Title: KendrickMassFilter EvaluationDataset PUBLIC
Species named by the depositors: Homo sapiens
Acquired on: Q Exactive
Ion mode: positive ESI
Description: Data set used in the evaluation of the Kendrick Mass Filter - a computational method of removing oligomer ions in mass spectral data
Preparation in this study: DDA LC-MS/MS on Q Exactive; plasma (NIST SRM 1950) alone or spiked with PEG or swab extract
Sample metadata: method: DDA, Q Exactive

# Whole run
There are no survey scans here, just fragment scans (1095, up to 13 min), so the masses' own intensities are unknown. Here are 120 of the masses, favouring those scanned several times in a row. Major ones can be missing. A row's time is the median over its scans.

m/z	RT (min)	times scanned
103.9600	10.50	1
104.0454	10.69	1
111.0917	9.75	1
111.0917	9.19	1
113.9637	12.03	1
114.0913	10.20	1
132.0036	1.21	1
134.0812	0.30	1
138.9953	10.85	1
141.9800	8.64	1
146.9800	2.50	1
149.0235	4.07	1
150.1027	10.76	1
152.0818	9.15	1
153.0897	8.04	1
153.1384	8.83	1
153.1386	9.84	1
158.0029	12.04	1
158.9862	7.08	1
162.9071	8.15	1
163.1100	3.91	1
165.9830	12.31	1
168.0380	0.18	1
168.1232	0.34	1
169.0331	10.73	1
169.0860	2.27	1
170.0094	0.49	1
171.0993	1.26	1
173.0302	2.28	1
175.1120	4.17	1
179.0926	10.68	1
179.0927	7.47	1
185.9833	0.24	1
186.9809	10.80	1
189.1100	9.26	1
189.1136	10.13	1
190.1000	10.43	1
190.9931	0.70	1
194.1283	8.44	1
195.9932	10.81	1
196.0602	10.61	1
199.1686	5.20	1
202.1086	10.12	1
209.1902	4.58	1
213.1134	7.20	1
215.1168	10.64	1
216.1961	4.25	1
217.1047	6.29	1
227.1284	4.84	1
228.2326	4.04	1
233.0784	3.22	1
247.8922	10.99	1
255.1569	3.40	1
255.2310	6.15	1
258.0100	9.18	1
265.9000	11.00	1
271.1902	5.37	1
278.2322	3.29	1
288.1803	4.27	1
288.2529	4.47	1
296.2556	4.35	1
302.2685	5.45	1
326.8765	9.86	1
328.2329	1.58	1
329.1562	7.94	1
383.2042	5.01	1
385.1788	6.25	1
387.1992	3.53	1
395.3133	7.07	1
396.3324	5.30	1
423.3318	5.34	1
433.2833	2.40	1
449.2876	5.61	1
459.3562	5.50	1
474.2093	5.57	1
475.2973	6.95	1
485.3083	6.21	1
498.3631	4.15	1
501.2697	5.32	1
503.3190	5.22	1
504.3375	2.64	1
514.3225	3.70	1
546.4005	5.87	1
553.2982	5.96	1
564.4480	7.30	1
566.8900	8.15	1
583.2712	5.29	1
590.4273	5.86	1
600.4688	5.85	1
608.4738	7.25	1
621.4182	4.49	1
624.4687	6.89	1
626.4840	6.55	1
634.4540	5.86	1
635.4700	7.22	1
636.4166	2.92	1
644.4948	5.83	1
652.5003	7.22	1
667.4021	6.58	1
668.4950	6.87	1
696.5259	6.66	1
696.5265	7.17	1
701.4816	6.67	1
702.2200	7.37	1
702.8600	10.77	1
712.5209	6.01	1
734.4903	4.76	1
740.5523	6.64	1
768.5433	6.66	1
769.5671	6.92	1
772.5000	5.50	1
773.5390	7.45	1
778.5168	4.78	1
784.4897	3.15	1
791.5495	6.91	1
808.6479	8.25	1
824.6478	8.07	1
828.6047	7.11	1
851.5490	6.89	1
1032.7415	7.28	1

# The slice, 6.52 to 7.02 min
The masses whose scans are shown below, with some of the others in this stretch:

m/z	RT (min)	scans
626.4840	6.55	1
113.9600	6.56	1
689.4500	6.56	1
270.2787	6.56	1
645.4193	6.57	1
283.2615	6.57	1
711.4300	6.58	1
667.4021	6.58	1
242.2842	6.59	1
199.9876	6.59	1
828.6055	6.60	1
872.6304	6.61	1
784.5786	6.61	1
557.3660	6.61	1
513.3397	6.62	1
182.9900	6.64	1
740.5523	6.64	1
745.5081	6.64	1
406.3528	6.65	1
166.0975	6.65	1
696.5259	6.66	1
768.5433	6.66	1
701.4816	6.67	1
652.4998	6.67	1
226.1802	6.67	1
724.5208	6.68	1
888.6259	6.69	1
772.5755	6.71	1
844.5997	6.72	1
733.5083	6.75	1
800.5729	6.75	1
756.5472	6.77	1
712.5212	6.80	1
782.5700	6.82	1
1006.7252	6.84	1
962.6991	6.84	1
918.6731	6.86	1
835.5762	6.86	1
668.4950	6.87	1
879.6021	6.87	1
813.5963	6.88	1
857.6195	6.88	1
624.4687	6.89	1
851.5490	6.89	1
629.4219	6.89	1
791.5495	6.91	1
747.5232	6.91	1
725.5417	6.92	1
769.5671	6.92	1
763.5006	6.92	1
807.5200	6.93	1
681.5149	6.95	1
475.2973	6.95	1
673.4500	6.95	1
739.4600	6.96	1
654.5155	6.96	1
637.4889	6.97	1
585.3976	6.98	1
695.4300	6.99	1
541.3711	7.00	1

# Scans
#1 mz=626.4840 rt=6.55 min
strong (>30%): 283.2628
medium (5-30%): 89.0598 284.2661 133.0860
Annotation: Likely CCCCCCCCCCCCCCCC(=O)OCCOCCOCCOCCOCCOCCOCCOCCO or a close isomer (C32H64O10, [M+NH4]+). Class: Fatty Acyls.
Peak formulas, by exact mass: 89.0598 = C4H9O2+; 133.0860 = C6H13O3+; 283.2628 = C18H35O2+

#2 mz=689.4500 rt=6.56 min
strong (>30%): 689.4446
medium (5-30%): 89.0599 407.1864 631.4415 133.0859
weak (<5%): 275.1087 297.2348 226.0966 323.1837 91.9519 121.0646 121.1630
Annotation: Small ions: 133.0859 C6H13O3+, 121.0646 C8H9O+, 89.0599 C4H9O2+. Possible markers: 133.0859 (polyethylene glycol unit), 89.0599 (polyethylene glycol unit). No formula scored well. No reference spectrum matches.

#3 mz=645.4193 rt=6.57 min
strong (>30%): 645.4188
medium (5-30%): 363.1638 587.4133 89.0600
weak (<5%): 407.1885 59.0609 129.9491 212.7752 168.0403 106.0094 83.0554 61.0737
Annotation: Small ions: 168.0403 C6H6N3O3+, 89.0600 C4H9O2+, 59.0609 C2H7N2+. Possible markers: 89.0600 (polyethylene glycol unit). No formula scored well. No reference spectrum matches.

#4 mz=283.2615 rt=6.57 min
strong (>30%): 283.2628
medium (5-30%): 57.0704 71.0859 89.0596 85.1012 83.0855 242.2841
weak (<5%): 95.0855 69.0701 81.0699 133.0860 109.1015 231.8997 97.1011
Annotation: Small ions: 109.1015 C8H13+, 97.1011 C7H13+, 95.0855 C7H11+, 89.0596 C4H9O2+, 85.1012 C6H13+, 83.0855 C6H11+, 81.0699 C6H9+, 71.0859 C5H11+, 69.0701 C5H9+, 57.0704 C4H9+. Possible markers: 89.0596 (polyethylene glycol unit). No formula scored well. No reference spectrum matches.

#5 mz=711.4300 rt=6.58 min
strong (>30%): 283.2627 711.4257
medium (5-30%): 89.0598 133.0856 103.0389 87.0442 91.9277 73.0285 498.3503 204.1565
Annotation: Small ions: 133.0856 C6H13O3+, 103.0389 C4H7O3+, 89.0598 C4H9O2+, 87.0442 C4H7O2+, 73.0285 C3H5O2+. Possible markers: 89.0598 (polyethylene glycol unit). Ranked ion formulas (unconfirmed): C38H63O12+, score 0.20. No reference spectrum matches.

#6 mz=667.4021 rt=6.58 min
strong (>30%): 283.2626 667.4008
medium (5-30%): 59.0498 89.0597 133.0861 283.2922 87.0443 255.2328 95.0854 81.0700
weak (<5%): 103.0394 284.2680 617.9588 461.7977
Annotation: Small ions: 133.0861 C6H13O3+, 95.0854 C7H11+, 89.0597 C4H9O2+, 87.0443 C4H7O2+, 81.0700 C6H9+. No formula scored well. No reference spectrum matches.

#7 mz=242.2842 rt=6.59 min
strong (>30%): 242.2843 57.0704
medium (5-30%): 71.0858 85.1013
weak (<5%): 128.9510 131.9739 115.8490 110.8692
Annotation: The ion is C16H36N+.
Peak formulas, by exact mass: 57.0704 = C4H9+; 71.0858 = C5H11+; 85.1013 = C6H13+; 242.2843 = C16H36N+ precursor

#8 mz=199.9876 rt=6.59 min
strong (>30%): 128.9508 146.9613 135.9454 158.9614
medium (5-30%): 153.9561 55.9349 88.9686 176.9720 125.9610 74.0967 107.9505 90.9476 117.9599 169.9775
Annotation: Reads as inorganic or metal-containing ion.

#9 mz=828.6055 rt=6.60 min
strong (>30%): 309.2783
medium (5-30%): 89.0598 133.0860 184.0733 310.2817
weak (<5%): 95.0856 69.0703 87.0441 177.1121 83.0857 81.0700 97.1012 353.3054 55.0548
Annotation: [M+NH4]+ of C42H82O14; a weak lead is CCCCCCCCC=CCCCCCCCC(=O)OCCOCCOCCOCCOCCOCCOCCOCCOCCOCCOCCOCCO or something close to it.
Peak formulas, by exact mass: 89.0598 = C4H9O2+; 133.0860 = C6H13O3+; 309.2783 = C20H37O2+

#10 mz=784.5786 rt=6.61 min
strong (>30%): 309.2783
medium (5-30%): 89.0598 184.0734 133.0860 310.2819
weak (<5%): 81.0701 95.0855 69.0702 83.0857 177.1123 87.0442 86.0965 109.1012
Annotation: Likely formula C40H78O13 ([M+NH4]+, ion C40H82NO13+). A better scan would help confirm this.
Ranked candidates for C40H78O13 [M+NH4]+: CCCCCCCCC=CCCCCCCCC(=O)OCCOCCOCCOCCOCCOCCOCCOCCOCCOCCOCCO (in silico) (0.18); something else (0.82)
Peak formulas, by exact mass: 89.0598 = C4H9O2+; 133.0860 = C6H13O3+; 309.2783 = C20H37O2+

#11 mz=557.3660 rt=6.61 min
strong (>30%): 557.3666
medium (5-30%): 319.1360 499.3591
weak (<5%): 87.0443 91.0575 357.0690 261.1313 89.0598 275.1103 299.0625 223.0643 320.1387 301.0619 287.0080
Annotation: Likely CCCCCCCCCCCCCCCC(=O)OCCOCCOCCOCCOCCOCC(=O)O or a close isomer (C28H54O9, [M+Na]+).
Peak formulas, by exact mass: 87.0443 = C4H7O2+; 89.0598 = C4H9O2+; 261.1313 = C10H22NaO6+; 275.1103 = C10H20NaO7+; 319.1360 = C12H24NaO8+; 557.3666 = C28H54NaO9+ precursor

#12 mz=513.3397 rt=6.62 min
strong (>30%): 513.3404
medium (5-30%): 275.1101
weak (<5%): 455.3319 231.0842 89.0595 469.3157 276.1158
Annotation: Likely CCCCCCCCCCCCCCCC(=O)OCCOCCOCCOCCOCC(=O)O or a close isomer (C26H50O8, [M+Na]+). Class: Carboxylic acids and derivatives.
Peak formulas, by exact mass: 89.0595 = C4H9O2+; 231.0842 = C8H16NaO6+; 275.1101 = C10H20NaO7+; 513.3404 = C26H50NaO8+ precursor

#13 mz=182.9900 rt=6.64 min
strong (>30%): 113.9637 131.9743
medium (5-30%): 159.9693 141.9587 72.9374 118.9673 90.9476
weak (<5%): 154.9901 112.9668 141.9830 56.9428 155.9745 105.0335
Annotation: Reads as inorganic or metal-containing ion.

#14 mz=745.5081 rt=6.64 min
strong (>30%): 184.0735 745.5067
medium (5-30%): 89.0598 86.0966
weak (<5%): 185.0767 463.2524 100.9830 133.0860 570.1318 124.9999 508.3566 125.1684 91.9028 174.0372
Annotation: Small ions: 89.0598 C4H9O2+, 86.0966 C5H12N+. Ranked ion formulas (unconfirmed): C39H70N4NaO8+, score 0.12. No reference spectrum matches.

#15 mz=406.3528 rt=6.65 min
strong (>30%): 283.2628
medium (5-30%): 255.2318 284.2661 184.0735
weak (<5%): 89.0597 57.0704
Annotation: Ranked ion formulas (unconfirmed): C22H48NO5+, score 0.08. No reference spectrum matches.

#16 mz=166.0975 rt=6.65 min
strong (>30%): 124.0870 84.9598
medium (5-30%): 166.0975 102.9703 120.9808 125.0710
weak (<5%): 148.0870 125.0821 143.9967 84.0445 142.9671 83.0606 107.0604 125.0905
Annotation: Tentative composition C8H12N3O+.
Ranked candidates for C8H11N3O [M+H]+: N-(4,6-dimethylpyrimidin-2-yl)acetamide, CC(=O)Nc1nc(C)cc(C)n1 (0.04); 1-(4,6-dimethyl-1,3,5-triazin-2-yl)propan-2-one, CC(=O)Cc1nc(C)nc(C)n1 (0.03); N-(2,6-dimethylpyrimidin-4-yl)acetamide, CC(=O)Nc1cc(C)nc(C)n1 (in silico) (0.03); something else (0.90)
Peak formulas, by exact mass: 84.0445 = C4H6NO+ (C4H6N2 lost); 124.0870 = C6H10N3+ (C2H2O lost); 125.0710 = C6H9N2O+ (C2H3N lost); 148.0870 = C8H10N3+ (H2O lost); 166.0975 = C8H12N3O+ precursor

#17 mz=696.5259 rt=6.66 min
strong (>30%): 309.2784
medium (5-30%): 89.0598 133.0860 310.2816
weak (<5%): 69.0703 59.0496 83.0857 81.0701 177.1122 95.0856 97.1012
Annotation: [M+NH4]+ of C36H70O11; a weak lead is CCCCCCCCC=CCCCCCCCC(=O)OCCOCCOCCOCCOCCOCCOCCOCCOCCO or something close to it. Class: Fatty Acyls.
Peak formulas, by exact mass: 89.0598 = C4H9O2+; 133.0860 = C6H13O3+; 309.2784 = C20H37O2+

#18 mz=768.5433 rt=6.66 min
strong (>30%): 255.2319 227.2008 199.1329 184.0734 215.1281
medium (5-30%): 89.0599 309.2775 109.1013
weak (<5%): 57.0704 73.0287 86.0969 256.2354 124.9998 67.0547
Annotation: Small ions: 109.1013 C8H13+, 89.0599 C4H9O2+. No formula scored well. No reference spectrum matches.

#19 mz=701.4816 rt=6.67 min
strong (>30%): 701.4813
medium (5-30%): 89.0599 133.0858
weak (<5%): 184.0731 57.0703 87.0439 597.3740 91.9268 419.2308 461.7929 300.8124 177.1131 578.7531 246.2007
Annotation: Appears at about the same time as scan 17, and the two masses fit one molecule, C36H70O11, as [M+NH4]+ there and [M+Na]+ here. [M+Na]+ of C36H70O11; a weak lead is CCCCCCCCC=CCCCCCCCC(=O)OCCOCCOCCOCCOCCOCCOCCOCCOCCO or something close to it. Class: Fatty Acyls. This ion alone may not settle the call.
Peak formulas, by exact mass: 57.0703 = C4H9+; 87.0439 = C4H7O2+; 89.0599 = C4H9O2+; 133.0858 = C6H13O3+; 177.1131 = C8H17O4+; 701.4813 = C36H70NaO11+ precursor

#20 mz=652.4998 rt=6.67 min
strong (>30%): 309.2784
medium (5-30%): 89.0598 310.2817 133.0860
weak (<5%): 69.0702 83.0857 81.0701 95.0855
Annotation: [M+NH4]+ of C34H66O10; a weak lead is CCCCCCCCC=CCCCCCCCC(=O)OCCOCCOCCOCCOCCOCCOCCOCCO or something close to it.
Peak formulas, by exact mass: 309.2784 = C20H37O2+

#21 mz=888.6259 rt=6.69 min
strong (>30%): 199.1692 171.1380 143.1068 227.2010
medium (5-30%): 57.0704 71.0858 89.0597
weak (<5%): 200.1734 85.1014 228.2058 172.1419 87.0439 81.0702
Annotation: Likely formula C44H86O16 ([M+NH4]+, ion C44H90NO16+).
Peak formulas, by exact mass: 57.0704 = C4H9+; 71.0858 = C5H11+; 89.0597 = C4H9O2+; 143.1068 = C8H15O2+; 171.1380 = C10H19O2+; 199.1692 = C12H23O2+; 227.2010 = C14H27O2+

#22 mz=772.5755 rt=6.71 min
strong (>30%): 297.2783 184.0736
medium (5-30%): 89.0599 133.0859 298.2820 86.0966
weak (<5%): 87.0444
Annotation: Small ions: 133.0859 C6H13O3+, 89.0599 C4H9O2+, 86.0966 C5H12N+. Possible markers: 89.0599 (polyethylene glycol unit). No formula scored well. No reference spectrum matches.

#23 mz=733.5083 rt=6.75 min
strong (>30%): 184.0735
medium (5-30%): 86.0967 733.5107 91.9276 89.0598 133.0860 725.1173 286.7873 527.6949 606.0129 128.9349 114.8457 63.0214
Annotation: Small ions: 133.0860 C6H13O3+, 89.0598 C4H9O2+, 86.0967 C5H12N+. No formula scored well. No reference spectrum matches.

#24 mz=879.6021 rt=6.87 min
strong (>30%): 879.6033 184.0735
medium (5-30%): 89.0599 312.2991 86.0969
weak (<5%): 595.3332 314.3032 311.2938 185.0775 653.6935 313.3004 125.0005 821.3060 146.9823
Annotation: Small ions: 89.0599 C4H9O2+, 86.0969 C5H12N+. Possible markers: 89.0599 (polyethylene glycol unit). No formula scored well. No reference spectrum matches.

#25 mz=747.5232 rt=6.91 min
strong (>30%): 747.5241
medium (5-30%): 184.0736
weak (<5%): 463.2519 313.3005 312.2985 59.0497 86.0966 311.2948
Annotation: Small ions: 86.0966 C5H12N+, 59.0497 C3H7O+. No formula scored well. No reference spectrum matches.

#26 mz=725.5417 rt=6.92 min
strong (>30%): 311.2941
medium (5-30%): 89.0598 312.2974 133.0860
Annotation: [M+H]+ of C38H76O12; a weak lead is CCCCCCCCCCCCCCCCCC(=O)OCCOCCOCCOCCOCCOCCOCCOCCOCCOCCO or something close to it.
Peak formulas, by exact mass: 89.0598 = C4H9O2+; 133.0860 = C6H13O3+; 311.2941 = C20H39O2+

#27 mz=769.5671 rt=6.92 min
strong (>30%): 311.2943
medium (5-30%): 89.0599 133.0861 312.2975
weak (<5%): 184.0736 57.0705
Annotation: [M+H]+ of C40H80O13; a weak lead is CCCCCCCCCCCCCCCCCC(=O)OCCOCCOCCOCCOCCOCCOCCOCCOCCOCCOCCO or something close to it.
Peak formulas, by exact mass: 89.0599 = C4H9O2+; 133.0861 = C6H13O3+; 311.2943 = C20H39O2+

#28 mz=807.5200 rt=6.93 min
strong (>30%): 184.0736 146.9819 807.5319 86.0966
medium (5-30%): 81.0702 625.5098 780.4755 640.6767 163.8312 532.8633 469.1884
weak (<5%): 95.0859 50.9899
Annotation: Elutes with scan 27, and together they fit one molecule, C40H80O13, as [M+H]+ there and [M+K]+ here. Without that clue: Small ions: 86.0966 C5H12N+, 81.0702 C6H9+. No formula scored well. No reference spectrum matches.

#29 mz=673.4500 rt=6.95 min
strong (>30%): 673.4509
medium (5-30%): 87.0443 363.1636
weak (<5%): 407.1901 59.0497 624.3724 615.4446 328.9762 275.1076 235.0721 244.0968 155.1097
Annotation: Tentative composition C34H66NaO11+. This ion alone may not settle the call.
Peak formulas, by exact mass: 59.0497 = C3H7O+; 87.0443 = C4H7O2+; 363.1636 = C14H28NaO9+; 407.1901 = C16H32NaO10+; 615.4446 = C32H64NaO9+ (C2H2O2 lost); 673.4509 = C34H66NaO11+ precursor

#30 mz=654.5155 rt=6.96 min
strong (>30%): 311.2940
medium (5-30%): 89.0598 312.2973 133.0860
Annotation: Likely CCCCCCCCCCCCCCCCCC(=O)OCCOCCOCCOCCOCCOCCOCCOCCO or a close isomer (C34H68O10, [M+NH4]+). Class: Fatty Acyls.
Peak formulas, by exact mass: 311.2940 = C20H39O2+

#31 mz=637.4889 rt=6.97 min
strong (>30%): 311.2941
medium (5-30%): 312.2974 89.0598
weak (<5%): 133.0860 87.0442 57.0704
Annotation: Elutes with scan 30, and the two masses fit one molecule, C34H68O10, as [M+NH4]+ there and [M+H]+ here. [M+H]+ of C34H68O10; a weak lead is CCCCCCCCCCCCCCCCCC(=O)OCCOCCOCCOCCOCCOCCOCCOCCO or something close to it. Class: Fatty Acyls.
Peak formulas, by exact mass: 311.2941 = C20H39O2+

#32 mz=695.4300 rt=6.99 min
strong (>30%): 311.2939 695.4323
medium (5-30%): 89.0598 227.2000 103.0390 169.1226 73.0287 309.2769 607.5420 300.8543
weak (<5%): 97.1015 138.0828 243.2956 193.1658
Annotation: Small ions: 169.1226 C10H17O2+, 103.0390 C4H7O3+, 89.0598 C4H9O2+, 73.0287 C3H5O2+. No formula scored well. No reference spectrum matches.

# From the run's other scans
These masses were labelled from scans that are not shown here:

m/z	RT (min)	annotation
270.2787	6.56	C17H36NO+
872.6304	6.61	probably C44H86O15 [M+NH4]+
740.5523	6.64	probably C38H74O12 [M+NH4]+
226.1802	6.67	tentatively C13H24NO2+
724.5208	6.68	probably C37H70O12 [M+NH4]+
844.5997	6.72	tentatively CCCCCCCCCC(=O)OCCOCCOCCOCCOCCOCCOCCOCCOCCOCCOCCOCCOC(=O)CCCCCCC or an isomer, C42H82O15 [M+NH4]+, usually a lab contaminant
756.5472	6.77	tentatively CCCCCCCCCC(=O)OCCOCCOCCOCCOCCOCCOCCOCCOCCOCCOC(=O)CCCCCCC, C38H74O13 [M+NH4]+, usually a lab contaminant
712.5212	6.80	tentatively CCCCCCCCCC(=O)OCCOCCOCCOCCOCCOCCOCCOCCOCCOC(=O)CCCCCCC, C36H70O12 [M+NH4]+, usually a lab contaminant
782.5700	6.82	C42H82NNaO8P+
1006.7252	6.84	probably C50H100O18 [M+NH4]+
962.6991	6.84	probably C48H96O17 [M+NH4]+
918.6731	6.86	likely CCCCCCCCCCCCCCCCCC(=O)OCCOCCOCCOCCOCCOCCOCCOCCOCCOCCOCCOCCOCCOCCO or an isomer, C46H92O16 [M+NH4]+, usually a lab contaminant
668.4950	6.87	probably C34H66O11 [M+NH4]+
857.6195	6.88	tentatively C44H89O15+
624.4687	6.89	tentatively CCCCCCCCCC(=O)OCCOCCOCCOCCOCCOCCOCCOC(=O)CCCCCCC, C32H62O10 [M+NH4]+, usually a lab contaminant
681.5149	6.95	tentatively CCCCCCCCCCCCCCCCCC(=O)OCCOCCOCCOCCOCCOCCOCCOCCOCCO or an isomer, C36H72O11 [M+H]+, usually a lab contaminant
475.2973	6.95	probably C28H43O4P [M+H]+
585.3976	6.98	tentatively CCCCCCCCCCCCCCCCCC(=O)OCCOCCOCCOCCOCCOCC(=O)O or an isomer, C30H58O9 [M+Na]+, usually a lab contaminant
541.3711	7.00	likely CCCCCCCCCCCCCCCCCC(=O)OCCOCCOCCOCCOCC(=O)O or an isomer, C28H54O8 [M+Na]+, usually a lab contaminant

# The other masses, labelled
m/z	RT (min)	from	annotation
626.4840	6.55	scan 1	likely CCCCCCCCCCCCCCCC(=O)OCCOCCOCCOCCOCCOCCOCCOCCO or an isomer, C32H64O10 [M+NH4]+, usually a lab contaminant
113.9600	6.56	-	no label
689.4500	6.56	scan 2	no label
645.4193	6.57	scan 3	no label
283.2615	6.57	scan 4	no label
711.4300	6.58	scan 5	no label
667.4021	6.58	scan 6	no label
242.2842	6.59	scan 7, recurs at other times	C16H36N+ (perhaps background, or a peak's tail)
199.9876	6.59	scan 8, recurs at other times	probably an inorganic or metal-containing ion (perhaps background, or a peak's tail)
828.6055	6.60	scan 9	tentatively CCCCCCCCC=CCCCCCCCC(=O)OCCOCCOCCOCCOCCOCCOCCOCCOCCOCCOCCOCCO or an isomer, C42H82O14 [M+NH4]+, usually a lab contaminant
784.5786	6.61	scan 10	probably C40H78O13 [M+NH4]+
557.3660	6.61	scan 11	likely CCCCCCCCCCCCCCCC(=O)OCCOCCOCCOCCOCCOCC(=O)O or an isomer, C28H54O9 [M+Na]+, usually a lab contaminant
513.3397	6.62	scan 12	likely CCCCCCCCCCCCCCCC(=O)OCCOCCOCCOCCOCC(=O)O or an isomer, C26H50O8 [M+Na]+, usually a lab contaminant
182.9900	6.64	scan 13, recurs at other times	probably an inorganic or metal-containing ion (perhaps background, or a peak's tail)
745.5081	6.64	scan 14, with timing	probably [M+Na]+ of the molecule that gives 740.5523 (C38H74O12)
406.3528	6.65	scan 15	no label
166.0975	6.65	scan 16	tentatively C8H12N3O+
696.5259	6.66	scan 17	tentatively CCCCCCCCC=CCCCCCCCC(=O)OCCOCCOCCOCCOCCOCCOCCOCCOCCO or an isomer, C36H70O11 [M+NH4]+, usually a lab contaminant
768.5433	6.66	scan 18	no label
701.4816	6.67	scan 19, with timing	probably [M+Na]+ of the molecule that gives 696.5259 (C36H70O11), usually a lab contaminant
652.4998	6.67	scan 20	tentatively CCCCCCCCC=CCCCCCCCC(=O)OCCOCCOCCOCCOCCOCCOCCOCCO or an isomer, C34H66O10 [M+NH4]+, usually a lab contaminant
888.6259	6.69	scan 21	probably C44H86O16 [M+NH4]+
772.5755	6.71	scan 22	no label
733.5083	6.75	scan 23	no label
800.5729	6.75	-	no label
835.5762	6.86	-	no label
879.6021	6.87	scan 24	no label
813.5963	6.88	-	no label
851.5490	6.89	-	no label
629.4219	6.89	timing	probably [M+Na]+ of the molecule that gives 624.4687 (C32H62O10), usually a lab contaminant
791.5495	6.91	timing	probably [M+Na]+ of the molecule that gives 769.5671 (C40H80O13), usually a lab contaminant
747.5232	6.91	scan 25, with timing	probably [M+Na]+ of the molecule that gives 725.5417 (C38H76O12), usually a lab contaminant
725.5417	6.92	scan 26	tentatively CCCCCCCCCCCCCCCCCC(=O)OCCOCCOCCOCCOCCOCCOCCOCCOCCOCCO or an isomer, C38H76O12 [M+H]+, usually a lab contaminant
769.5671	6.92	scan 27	tentatively CCCCCCCCCCCCCCCCCC(=O)OCCOCCOCCOCCOCCOCCOCCOCCOCCOCCOCCO or an isomer, C40H80O13 [M+H]+, usually a lab contaminant
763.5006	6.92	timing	probably [M+K]+ of the molecule that gives 725.5417 (C38H76O12), usually a lab contaminant
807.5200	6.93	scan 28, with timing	probably [M+K]+ of the molecule that gives 769.5671 (C40H80O13), usually a lab contaminant
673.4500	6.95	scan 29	tentatively C34H66NaO11+
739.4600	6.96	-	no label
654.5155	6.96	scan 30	likely CCCCCCCCCCCCCCCCCC(=O)OCCOCCOCCOCCOCCOCCOCCOCCO or an isomer, C34H68O10 [M+NH4]+, usually a lab contaminant
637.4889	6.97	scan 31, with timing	probably [M+H]+ of the molecule that gives 654.5155 (C34H68O10), usually a lab contaminant
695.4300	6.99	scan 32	no label

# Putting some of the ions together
- At 6.64 min, 2 masses probably come from one molecule, C38H74O12: 740.5523 [M+NH4]+ and 745.5081 [M+Na]+.
- At 6.66 min, 2 masses probably come from one molecule, tentatively CCCCCCCCC=CCCCCCCCC(=O)OCCOCCOCCOCCOCCOCCOCCOCCOCCO or an isomer (C36H70O11), usually a lab contaminant: 696.5259 [M+NH4]+ and 701.4816 [M+Na]+.
- At 6.89 min, 2 masses probably come from one molecule, tentatively CCCCCCCCCC(=O)OCCOCCOCCOCCOCCOCCOCCOC(=O)CCCCCCC (C32H62O10), usually a lab contaminant: 624.4687 [M+NH4]+ and 629.4219 [M+Na]+.
- At 6.92 min, 3 masses probably come from one molecule, tentatively CCCCCCCCCCCCCCCCCC(=O)OCCOCCOCCOCCOCCOCCOCCOCCOCCOCCO or an isomer (C38H76O12), usually a lab contaminant: 725.5417 [M+H]+, 747.5232 [M+Na]+ and 763.5006 [M+K]+.
- At 6.92 min, 3 masses probably come from one molecule, tentatively CCCCCCCCCCCCCCCCCC(=O)OCCOCCOCCOCCOCCOCCOCCOCCOCCOCCOCCO or an isomer (C40H80O13), usually a lab contaminant: 769.5671 [M+H]+, 791.5495 [M+Na]+ and 807.5200 [M+K]+.
- At 6.96 min, 2 masses probably come from one molecule, likely CCCCCCCCCCCCCCCCCC(=O)OCCOCCOCCOCCOCCOCCOCCOCCO or an isomer (C34H68O10), usually a lab contaminant: 654.5155 [M+NH4]+ and 637.4889 [M+H]+.